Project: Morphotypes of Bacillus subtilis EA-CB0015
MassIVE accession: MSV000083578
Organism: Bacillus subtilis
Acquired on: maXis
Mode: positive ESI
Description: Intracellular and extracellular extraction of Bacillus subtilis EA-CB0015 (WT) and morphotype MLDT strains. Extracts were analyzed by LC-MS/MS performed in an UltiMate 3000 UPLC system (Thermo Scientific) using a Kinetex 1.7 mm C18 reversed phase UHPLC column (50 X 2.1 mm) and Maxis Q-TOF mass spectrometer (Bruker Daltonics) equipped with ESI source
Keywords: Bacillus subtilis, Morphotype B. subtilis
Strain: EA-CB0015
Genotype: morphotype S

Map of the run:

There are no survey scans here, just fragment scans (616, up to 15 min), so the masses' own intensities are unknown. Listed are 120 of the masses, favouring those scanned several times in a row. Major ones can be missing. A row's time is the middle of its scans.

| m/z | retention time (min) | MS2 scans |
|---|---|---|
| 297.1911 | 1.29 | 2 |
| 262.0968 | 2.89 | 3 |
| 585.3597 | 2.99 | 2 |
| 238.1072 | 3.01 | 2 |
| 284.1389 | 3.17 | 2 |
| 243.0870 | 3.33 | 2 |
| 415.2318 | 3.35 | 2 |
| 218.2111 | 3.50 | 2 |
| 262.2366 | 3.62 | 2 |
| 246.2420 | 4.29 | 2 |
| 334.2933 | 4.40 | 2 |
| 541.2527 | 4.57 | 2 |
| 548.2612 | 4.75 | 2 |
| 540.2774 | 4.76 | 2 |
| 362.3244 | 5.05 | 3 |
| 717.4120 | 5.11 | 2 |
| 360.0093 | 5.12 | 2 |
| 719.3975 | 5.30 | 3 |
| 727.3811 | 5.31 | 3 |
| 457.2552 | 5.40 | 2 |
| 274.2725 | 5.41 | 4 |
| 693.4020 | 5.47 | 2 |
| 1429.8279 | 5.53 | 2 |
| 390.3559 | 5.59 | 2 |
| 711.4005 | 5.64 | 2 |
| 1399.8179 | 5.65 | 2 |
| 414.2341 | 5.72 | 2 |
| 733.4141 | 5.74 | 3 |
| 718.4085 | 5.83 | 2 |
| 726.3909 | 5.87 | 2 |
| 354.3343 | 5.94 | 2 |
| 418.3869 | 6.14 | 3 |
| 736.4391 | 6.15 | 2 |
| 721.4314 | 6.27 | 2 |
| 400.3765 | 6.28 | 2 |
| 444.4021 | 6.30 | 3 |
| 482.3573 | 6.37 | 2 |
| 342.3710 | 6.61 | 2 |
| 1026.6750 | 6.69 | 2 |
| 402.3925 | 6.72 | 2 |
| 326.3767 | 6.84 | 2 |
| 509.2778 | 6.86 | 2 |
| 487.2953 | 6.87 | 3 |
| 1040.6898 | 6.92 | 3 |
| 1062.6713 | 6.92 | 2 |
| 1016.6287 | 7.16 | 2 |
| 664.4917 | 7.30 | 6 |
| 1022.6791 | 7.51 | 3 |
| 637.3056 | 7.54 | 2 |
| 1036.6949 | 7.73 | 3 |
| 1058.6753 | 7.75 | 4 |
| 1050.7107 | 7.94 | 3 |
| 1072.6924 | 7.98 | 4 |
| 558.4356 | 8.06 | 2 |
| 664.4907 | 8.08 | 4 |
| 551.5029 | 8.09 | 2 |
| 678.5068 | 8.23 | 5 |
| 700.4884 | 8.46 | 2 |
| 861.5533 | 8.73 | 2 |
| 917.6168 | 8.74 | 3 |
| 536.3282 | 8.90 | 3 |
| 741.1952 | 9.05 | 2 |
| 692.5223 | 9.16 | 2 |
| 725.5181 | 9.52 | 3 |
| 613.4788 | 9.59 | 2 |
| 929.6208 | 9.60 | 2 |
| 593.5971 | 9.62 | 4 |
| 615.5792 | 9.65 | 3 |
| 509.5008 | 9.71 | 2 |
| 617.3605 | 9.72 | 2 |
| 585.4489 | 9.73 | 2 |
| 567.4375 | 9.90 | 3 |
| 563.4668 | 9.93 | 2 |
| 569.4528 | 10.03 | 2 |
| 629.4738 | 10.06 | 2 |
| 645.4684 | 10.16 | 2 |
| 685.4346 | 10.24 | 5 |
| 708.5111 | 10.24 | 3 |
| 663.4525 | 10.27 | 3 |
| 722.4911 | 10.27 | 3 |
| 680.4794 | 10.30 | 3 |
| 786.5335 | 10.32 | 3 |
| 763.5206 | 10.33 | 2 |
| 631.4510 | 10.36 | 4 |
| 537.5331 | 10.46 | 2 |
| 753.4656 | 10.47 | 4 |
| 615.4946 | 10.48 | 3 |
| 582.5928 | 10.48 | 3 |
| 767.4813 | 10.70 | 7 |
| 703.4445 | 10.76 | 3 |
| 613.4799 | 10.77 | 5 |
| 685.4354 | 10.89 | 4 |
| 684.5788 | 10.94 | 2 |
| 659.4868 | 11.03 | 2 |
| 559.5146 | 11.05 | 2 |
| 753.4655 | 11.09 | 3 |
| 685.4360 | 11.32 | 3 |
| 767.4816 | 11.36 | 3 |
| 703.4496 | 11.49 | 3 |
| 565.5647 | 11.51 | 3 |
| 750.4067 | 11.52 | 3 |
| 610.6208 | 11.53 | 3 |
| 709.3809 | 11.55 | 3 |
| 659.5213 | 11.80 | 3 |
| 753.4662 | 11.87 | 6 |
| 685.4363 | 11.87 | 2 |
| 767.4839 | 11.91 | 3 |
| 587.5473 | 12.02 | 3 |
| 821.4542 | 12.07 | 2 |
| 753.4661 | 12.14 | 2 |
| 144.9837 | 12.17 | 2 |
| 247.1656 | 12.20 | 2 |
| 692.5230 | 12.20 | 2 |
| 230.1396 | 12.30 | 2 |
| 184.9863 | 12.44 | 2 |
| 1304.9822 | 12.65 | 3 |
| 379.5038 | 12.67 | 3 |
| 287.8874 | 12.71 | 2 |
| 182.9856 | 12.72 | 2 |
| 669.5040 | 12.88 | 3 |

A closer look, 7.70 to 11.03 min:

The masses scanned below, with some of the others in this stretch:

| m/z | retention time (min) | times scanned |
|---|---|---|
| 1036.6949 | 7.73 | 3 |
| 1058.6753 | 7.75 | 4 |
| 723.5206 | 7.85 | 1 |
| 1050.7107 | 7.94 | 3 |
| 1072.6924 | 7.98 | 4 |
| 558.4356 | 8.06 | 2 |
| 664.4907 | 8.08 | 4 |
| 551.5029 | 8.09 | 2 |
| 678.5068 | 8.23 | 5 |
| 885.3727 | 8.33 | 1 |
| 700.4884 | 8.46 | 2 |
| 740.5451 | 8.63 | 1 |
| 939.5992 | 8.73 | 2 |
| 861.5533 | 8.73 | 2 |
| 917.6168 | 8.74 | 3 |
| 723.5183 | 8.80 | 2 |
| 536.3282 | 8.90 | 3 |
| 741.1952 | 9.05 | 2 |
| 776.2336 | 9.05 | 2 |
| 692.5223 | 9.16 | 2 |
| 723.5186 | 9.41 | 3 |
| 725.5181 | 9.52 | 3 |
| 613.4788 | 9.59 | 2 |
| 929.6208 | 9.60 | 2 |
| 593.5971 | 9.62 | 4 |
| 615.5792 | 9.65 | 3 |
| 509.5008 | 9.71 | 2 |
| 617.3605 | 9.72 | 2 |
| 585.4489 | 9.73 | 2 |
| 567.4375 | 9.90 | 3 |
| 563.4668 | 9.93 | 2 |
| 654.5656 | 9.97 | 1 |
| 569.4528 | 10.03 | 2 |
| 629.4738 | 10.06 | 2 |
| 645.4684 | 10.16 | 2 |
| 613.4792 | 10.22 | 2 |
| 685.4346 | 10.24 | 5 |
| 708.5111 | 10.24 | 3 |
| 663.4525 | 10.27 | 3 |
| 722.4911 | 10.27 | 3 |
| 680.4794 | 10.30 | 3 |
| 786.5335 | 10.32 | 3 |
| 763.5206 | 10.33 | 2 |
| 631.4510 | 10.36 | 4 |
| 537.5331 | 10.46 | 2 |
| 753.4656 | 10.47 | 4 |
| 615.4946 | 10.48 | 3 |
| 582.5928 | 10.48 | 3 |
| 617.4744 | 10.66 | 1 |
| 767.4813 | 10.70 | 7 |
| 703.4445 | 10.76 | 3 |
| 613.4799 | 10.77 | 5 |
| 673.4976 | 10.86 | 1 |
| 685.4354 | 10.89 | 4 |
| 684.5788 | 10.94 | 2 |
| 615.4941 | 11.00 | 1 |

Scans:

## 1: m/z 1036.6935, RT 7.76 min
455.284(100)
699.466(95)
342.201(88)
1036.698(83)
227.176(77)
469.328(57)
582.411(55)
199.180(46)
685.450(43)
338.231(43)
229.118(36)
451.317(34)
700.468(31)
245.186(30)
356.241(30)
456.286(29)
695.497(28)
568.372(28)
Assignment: Ion C53H94N7O13+, likely [M+H]+ of C53H93N7O13; structure open. Class: Peptidomimetics.

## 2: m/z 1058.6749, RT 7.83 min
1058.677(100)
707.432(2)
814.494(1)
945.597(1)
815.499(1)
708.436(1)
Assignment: Elutes with scan 1, and the two masses fit one molecule, C53H93N7O13, as [M+H]+ there and [M+Na]+ here. [M+Na]+ of C53H93N7O13; a weak lead is CCCCCCCCCCCCCC1CC(=O)NC(CCC(=O)O)C(=O)NC(C(C)C)C(=O)NC(CC(C)C)C(=O)NC(C(C)C)C(=O)NC(CC(=O)O)C(=O)NC(CC(C)C)C(=O)NC(CC(C)C)C(=O)O1 or something close to it. Class: Peptidomimetics.

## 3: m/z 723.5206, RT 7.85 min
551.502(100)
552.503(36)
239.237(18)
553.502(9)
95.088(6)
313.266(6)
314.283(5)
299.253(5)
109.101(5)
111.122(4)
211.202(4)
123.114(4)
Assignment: Tentative composition C38H76O10P+.

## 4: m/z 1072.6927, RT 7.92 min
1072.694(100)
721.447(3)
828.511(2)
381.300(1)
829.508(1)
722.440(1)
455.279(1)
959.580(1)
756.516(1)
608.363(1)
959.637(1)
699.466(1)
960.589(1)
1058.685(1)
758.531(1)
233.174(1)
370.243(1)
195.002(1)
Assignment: Ion C54H95N7NaO13+, likely [M+Na]+ of C54H95N7O13; structure open. A better scan would help confirm this.

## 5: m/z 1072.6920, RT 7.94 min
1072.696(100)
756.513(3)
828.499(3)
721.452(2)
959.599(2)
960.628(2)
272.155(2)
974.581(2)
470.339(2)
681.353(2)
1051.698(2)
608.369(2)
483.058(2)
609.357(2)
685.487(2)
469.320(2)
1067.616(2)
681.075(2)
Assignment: Ion C54H95N7NaO13+, likely [M+Na]+ of C54H95N7O13; structure open. A better scan would help confirm this.

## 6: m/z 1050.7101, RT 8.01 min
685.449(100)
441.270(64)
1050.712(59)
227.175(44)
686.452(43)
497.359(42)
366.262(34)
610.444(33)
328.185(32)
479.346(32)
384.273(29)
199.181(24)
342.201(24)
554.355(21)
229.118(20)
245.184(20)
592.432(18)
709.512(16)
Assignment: Elutes with scan 4, and together they fit one molecule, C54H95N7O13, as [M+Na]+ there and [M+H]+ here. The ion is then C54H96N7O13+.

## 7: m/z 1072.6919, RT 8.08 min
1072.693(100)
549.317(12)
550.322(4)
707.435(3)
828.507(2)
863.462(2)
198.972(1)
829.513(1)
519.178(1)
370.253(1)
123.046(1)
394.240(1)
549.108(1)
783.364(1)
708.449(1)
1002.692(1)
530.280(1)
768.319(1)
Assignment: Tentative composition C54H95N7NaO13+.

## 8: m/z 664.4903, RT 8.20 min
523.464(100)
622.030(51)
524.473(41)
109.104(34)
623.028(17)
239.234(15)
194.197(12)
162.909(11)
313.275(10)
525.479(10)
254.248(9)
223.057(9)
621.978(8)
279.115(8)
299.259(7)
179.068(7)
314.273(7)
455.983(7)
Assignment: Tentative composition C35H71NO8P+. Class: Glycerophospholipids.

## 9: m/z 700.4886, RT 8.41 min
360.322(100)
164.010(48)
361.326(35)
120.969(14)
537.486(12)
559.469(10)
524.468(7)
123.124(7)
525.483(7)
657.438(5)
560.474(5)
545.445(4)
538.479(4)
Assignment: Mass differences fit C2H8NO4P to 559.469. Ion C36H72NNaO8P+, likely [M+Na]+ of C36H72NO8P; structure open. Class: Glycerophospholipids. A better scan would help confirm this.

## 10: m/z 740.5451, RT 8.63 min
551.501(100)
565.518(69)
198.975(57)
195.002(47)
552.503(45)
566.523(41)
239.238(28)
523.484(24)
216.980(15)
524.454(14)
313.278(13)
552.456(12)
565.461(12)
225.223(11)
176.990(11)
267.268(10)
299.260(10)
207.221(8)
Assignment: Tentative composition C38H79NO10P+. Class: Glycerophospholipids.

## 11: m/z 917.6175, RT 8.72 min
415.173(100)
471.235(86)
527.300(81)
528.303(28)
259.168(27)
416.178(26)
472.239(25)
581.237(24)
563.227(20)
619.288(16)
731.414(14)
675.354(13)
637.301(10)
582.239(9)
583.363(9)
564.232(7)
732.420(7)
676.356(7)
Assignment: [M+H]+ of C56H84O10; best candidate, uncertain: CC(C)(C)c1cc(CCC(=O)OCC(CO)(COC(=O)CCc2cc(C(C)(C)C)c(O)c(C(C)(C)C)c2)COC(=O)CCc2cc(C(C)(C)C)c(O)c(C(C)(C)C)c2)cc(C(C)(C)C)c1O. A better scan would help confirm this.
Possible structures for C56H84O10 [M+H]+ (probability):
CC(C)(C)c1cc(CCC(=O)OCC(CO)(COC(=O)CCc2cc(C(C)(C)C)c(O)c(C(C)(C)C)c2)COC(=O)CCc2cc(C(C)(C)C)c(O)c(C(C)(C)C)c2)cc(C(C)(C)C)c1O, p=0.64
something else, p=0.36

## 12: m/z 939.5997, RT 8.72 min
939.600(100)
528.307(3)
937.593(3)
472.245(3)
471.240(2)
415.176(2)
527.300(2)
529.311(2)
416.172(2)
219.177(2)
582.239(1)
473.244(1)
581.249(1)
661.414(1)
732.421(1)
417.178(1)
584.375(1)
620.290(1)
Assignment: Appears at about the same time as scan 11, and the two masses fit one molecule, C56H84O10, as [M+H]+ there and [M+Na]+ here. [M+Na]+ of C56H84O10; best candidate, uncertain: CC(C)(C)c1cc(CCC(=O)OCC(CO)(COC(=O)CCc2cc(C(C)(C)C)c(O)c(C(C)(C)C)c2)COC(=O)CCc2cc(C(C)(C)C)c(O)c(C(C)(C)C)c2)cc(C(C)(C)C)c1O. This ion alone may not settle the call.

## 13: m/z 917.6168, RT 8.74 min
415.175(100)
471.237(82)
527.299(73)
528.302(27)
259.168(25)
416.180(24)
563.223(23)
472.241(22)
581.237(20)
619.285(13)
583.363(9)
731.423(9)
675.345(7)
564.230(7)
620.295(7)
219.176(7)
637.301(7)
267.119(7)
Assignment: [M+H]+ of C56H84O10; best candidate, uncertain: CC(C)(C)c1cc(CCC(=O)OCC(CO)(COC(=O)CCc2cc(C(C)(C)C)c(O)c(C(C)(C)C)c2)COC(=O)CCc2cc(C(C)(C)C)c(O)c(C(C)(C)C)c2)cc(C(C)(C)C)c1O. A better scan would help confirm this.
Possible structures for C56H84O10 [M+H]+ (probability):
CC(C)(C)c1cc(CCC(=O)OCC(CO)(COC(=O)CCc2cc(C(C)(C)C)c(O)c(C(C)(C)C)c2)COC(=O)CCc2cc(C(C)(C)C)c(O)c(C(C)(C)C)c2)cc(C(C)(C)C)c1O, p=0.68
something else, p=0.32

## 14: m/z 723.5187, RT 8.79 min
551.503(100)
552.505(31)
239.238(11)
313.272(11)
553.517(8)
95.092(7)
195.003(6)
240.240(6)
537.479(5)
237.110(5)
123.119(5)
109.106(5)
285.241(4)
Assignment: Tentative composition C38H76O10P+.

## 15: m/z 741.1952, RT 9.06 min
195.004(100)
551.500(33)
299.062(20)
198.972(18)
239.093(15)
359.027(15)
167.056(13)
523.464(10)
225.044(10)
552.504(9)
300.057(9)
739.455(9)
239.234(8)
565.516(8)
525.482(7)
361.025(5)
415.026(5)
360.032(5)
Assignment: Likely siloxane background ion. A better scan would help confirm this.

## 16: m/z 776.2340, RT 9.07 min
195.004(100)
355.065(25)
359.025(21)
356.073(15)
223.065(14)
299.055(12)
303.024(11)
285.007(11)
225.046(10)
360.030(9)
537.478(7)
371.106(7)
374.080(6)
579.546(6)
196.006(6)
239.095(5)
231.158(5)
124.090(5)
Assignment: Likely siloxane background ion. A better scan would help confirm this.

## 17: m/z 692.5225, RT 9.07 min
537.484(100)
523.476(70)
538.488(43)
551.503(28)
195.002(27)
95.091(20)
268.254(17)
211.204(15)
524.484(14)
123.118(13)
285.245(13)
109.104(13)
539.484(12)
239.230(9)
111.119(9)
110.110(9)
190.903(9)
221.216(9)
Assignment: Mass differences fit C2H8NO4P to 551.503. Probably PE 32:0, C37H74NO8P, as [M+H]+.

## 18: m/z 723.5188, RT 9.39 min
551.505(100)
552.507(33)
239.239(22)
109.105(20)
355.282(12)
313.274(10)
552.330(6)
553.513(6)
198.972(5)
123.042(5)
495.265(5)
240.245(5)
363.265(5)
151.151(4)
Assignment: Tentative composition C38H76O10P+.

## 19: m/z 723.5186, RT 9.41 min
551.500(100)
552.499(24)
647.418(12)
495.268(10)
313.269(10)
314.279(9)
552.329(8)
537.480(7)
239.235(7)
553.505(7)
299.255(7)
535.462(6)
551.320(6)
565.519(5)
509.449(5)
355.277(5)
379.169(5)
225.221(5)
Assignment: Tentative composition C38H76O10P+.

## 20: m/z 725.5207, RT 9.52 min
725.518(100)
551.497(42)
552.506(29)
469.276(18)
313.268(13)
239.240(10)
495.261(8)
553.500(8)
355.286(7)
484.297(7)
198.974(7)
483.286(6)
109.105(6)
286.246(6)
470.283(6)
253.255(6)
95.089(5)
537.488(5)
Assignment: Tentative composition C38H76O10P+. The selected precursor is its M+2 isotope peak.

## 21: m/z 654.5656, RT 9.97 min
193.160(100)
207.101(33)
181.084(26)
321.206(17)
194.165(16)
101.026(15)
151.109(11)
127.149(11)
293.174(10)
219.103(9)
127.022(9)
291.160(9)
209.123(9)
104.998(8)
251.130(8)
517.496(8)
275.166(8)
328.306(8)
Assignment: Tentative composition C39H76NO6+. A better scan would help confirm this.

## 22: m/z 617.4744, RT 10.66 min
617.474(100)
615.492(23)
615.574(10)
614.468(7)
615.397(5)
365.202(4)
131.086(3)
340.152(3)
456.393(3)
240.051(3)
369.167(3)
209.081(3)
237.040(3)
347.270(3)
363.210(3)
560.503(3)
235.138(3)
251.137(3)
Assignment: Small ions: 131.086 C10H11+. No formula scored well. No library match.

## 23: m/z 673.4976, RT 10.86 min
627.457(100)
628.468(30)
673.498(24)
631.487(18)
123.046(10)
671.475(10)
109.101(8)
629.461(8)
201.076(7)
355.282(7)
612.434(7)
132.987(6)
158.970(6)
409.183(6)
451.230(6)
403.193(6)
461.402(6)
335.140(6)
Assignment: Mass differences fit C2H2O to 631.487, C2H6O to 627.457. Small ions: 109.101 C8H13+. No formula scored well. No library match.

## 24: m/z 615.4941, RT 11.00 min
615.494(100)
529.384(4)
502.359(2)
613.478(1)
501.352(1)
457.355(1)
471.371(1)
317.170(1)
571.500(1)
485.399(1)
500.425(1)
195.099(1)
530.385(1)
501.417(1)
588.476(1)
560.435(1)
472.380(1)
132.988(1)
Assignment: Candidate ion formulas, none certain: C34H67N2O7+, score 0.21. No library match.

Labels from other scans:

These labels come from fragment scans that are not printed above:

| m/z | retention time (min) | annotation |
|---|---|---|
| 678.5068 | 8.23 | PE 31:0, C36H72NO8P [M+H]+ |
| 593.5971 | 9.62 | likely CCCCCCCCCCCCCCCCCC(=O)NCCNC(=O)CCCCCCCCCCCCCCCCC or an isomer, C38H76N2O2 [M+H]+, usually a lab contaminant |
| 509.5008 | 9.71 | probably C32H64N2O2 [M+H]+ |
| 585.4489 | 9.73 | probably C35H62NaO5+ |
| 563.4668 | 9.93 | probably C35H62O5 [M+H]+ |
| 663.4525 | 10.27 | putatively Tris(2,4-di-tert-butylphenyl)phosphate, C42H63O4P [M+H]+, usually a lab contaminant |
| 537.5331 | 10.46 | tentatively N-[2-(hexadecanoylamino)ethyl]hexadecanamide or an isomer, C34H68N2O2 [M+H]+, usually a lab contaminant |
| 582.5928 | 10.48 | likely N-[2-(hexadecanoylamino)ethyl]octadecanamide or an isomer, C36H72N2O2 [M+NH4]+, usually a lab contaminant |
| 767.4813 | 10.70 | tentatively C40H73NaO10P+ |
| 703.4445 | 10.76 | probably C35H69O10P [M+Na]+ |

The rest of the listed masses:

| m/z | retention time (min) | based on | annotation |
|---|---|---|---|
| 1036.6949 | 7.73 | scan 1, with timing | probably [M+H]+ of the molecule that gives 1058.6753 (C53H93N7O13) |
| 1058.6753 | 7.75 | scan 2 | tentatively CCCCCCCCCCCCCC1CC(=O)NC(CCC(=O)O)C(=O)NC(C(C)C)C(=O)NC(CC(C)C)C(=O)NC(C(C)C)C(=O)NC(CC(=O)O)C(=O)NC(CC(C)C)C(=O)NC(CC(C)C)C(=O)O1 or an isomer, C53H93N7O13 [M+Na]+ |
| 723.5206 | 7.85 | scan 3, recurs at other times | tentatively C38H76O10P+ (perhaps background, or a peak's tail) |
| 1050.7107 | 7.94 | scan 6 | probably C54H95N7O13 [M+H]+ |
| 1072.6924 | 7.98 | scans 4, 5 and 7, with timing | probably [M+Na]+ of the molecule that gives 1050.7107 (C54H95N7O13) |
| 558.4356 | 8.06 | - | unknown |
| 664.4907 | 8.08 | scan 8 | tentatively C35H71NO8P+ |
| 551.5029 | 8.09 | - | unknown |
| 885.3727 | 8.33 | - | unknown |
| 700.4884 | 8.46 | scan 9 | probably C36H72NO8P [M+Na]+ |
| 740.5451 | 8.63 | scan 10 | tentatively C38H79NO10P+ |
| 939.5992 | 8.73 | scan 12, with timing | probably [M+Na]+ of the molecule that gives 917.6168 (C56H84O10), usually a lab contaminant |
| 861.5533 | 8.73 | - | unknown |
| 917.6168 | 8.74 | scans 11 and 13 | tentatively CC(C)(C)c1cc(CCC(=O)OCC(CO)(COC(=O)CCc2cc(C(C)(C)C)c(O)c(C(C)(C)C)c2)COC(=O)CCc2cc(C(C)(C)C)c(O)c(C(C)(C)C)c2)cc(C(C)(C)C)c1O, C56H84O10 [M+H]+, usually a lab contaminant |
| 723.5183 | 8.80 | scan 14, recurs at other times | tentatively C38H76O10P+ (perhaps background, or a peak's tail) |
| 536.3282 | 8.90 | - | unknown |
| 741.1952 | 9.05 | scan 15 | probably a siloxane background ion |
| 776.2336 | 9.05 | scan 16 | probably a siloxane background ion |
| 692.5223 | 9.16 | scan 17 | likely PE 32:0, C37H74NO8P [M+H]+ |
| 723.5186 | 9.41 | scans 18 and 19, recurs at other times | tentatively C38H76O10P+ (perhaps background, or a peak's tail) |
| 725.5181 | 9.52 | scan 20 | perhaps an isotope peak of C38H76O10P+ |
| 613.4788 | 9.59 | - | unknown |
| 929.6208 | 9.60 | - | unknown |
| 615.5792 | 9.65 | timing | probably [M+Na]+ of the molecule that gives 593.5971 (C38H76N2O2), usually a lab contaminant |
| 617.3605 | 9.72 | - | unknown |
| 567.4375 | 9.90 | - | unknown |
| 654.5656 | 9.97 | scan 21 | tentatively C39H76NO6+ |
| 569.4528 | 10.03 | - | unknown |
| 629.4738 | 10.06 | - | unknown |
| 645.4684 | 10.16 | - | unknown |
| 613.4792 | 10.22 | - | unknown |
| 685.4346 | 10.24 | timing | probably [M+Na]+ of the molecule that gives 663.4525 (putatively Tris(2,4-di-tert-butylphenyl)phosphate), usually a lab contaminant |
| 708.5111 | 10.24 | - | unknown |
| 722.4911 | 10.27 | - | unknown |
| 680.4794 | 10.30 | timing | probably [M+NH4]+ of the molecule that gives 663.4525 (putatively Tris(2,4-di-tert-butylphenyl)phosphate), usually a lab contaminant |
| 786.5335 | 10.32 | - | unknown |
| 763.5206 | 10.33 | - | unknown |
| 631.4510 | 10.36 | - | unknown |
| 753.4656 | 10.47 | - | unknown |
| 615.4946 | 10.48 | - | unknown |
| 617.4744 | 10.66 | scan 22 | unknown |
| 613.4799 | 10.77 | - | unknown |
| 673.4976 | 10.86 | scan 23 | unknown |
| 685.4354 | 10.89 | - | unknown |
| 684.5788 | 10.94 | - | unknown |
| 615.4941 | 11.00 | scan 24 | unknown |

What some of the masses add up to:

- At 7.75 min, 2 masses probably come from one molecule, tentatively CCCCCCCCCCCCCC1CC(=O)NC(CCC(=O)O)C(=O)NC(C(C)C)C(=O)NC(CC(C)C)C(=O)NC(C(C)C)C(=O)NC(CC(=O)O)C(=O)NC(CC(C)C)C(=O)NC(CC(C)C)C(=O)O1 or an isomer (C53H93N7O13): 1058.6753 [M+Na]+ and 1036.6949 [M+H]+.
- At 7.94 min, 2 masses probably come from one molecule, C54H95N7O13: 1050.7107 [M+H]+ and 1072.6924 [M+Na]+.
- At 8.74 min, 2 masses probably come from one molecule, tentatively CC(C)(C)c1cc(CCC(=O)OCC(CO)(COC(=O)CCc2cc(C(C)(C)C)c(O)c(C(C)(C)C)c2)COC(=O)CCc2cc(C(C)(C)C)c(O)c(C(C)(C)C)c2)cc(C(C)(C)C)c1O (C56H84O10), usually a lab contaminant: 917.6168 [M+H]+ and 939.5992 [M+Na]+.
- At 9.62 min, 2 masses probably come from one molecule, likely CCCCCCCCCCCCCCCCCC(=O)NCCNC(=O)CCCCCCCCCCCCCCCCC or an isomer (C38H76N2O2), usually a lab contaminant: 593.5971 [M+H]+ and 615.5792 [M+Na]+.
- At 10.27 min, 3 masses probably come from one molecule, putatively Tris(2,4-di-tert-butylphenyl)phosphate (C42H63O4P), usually a lab contaminant: 663.4525 [M+H]+, 685.4346 [M+Na]+ and 680.4794 [M+NH4]+.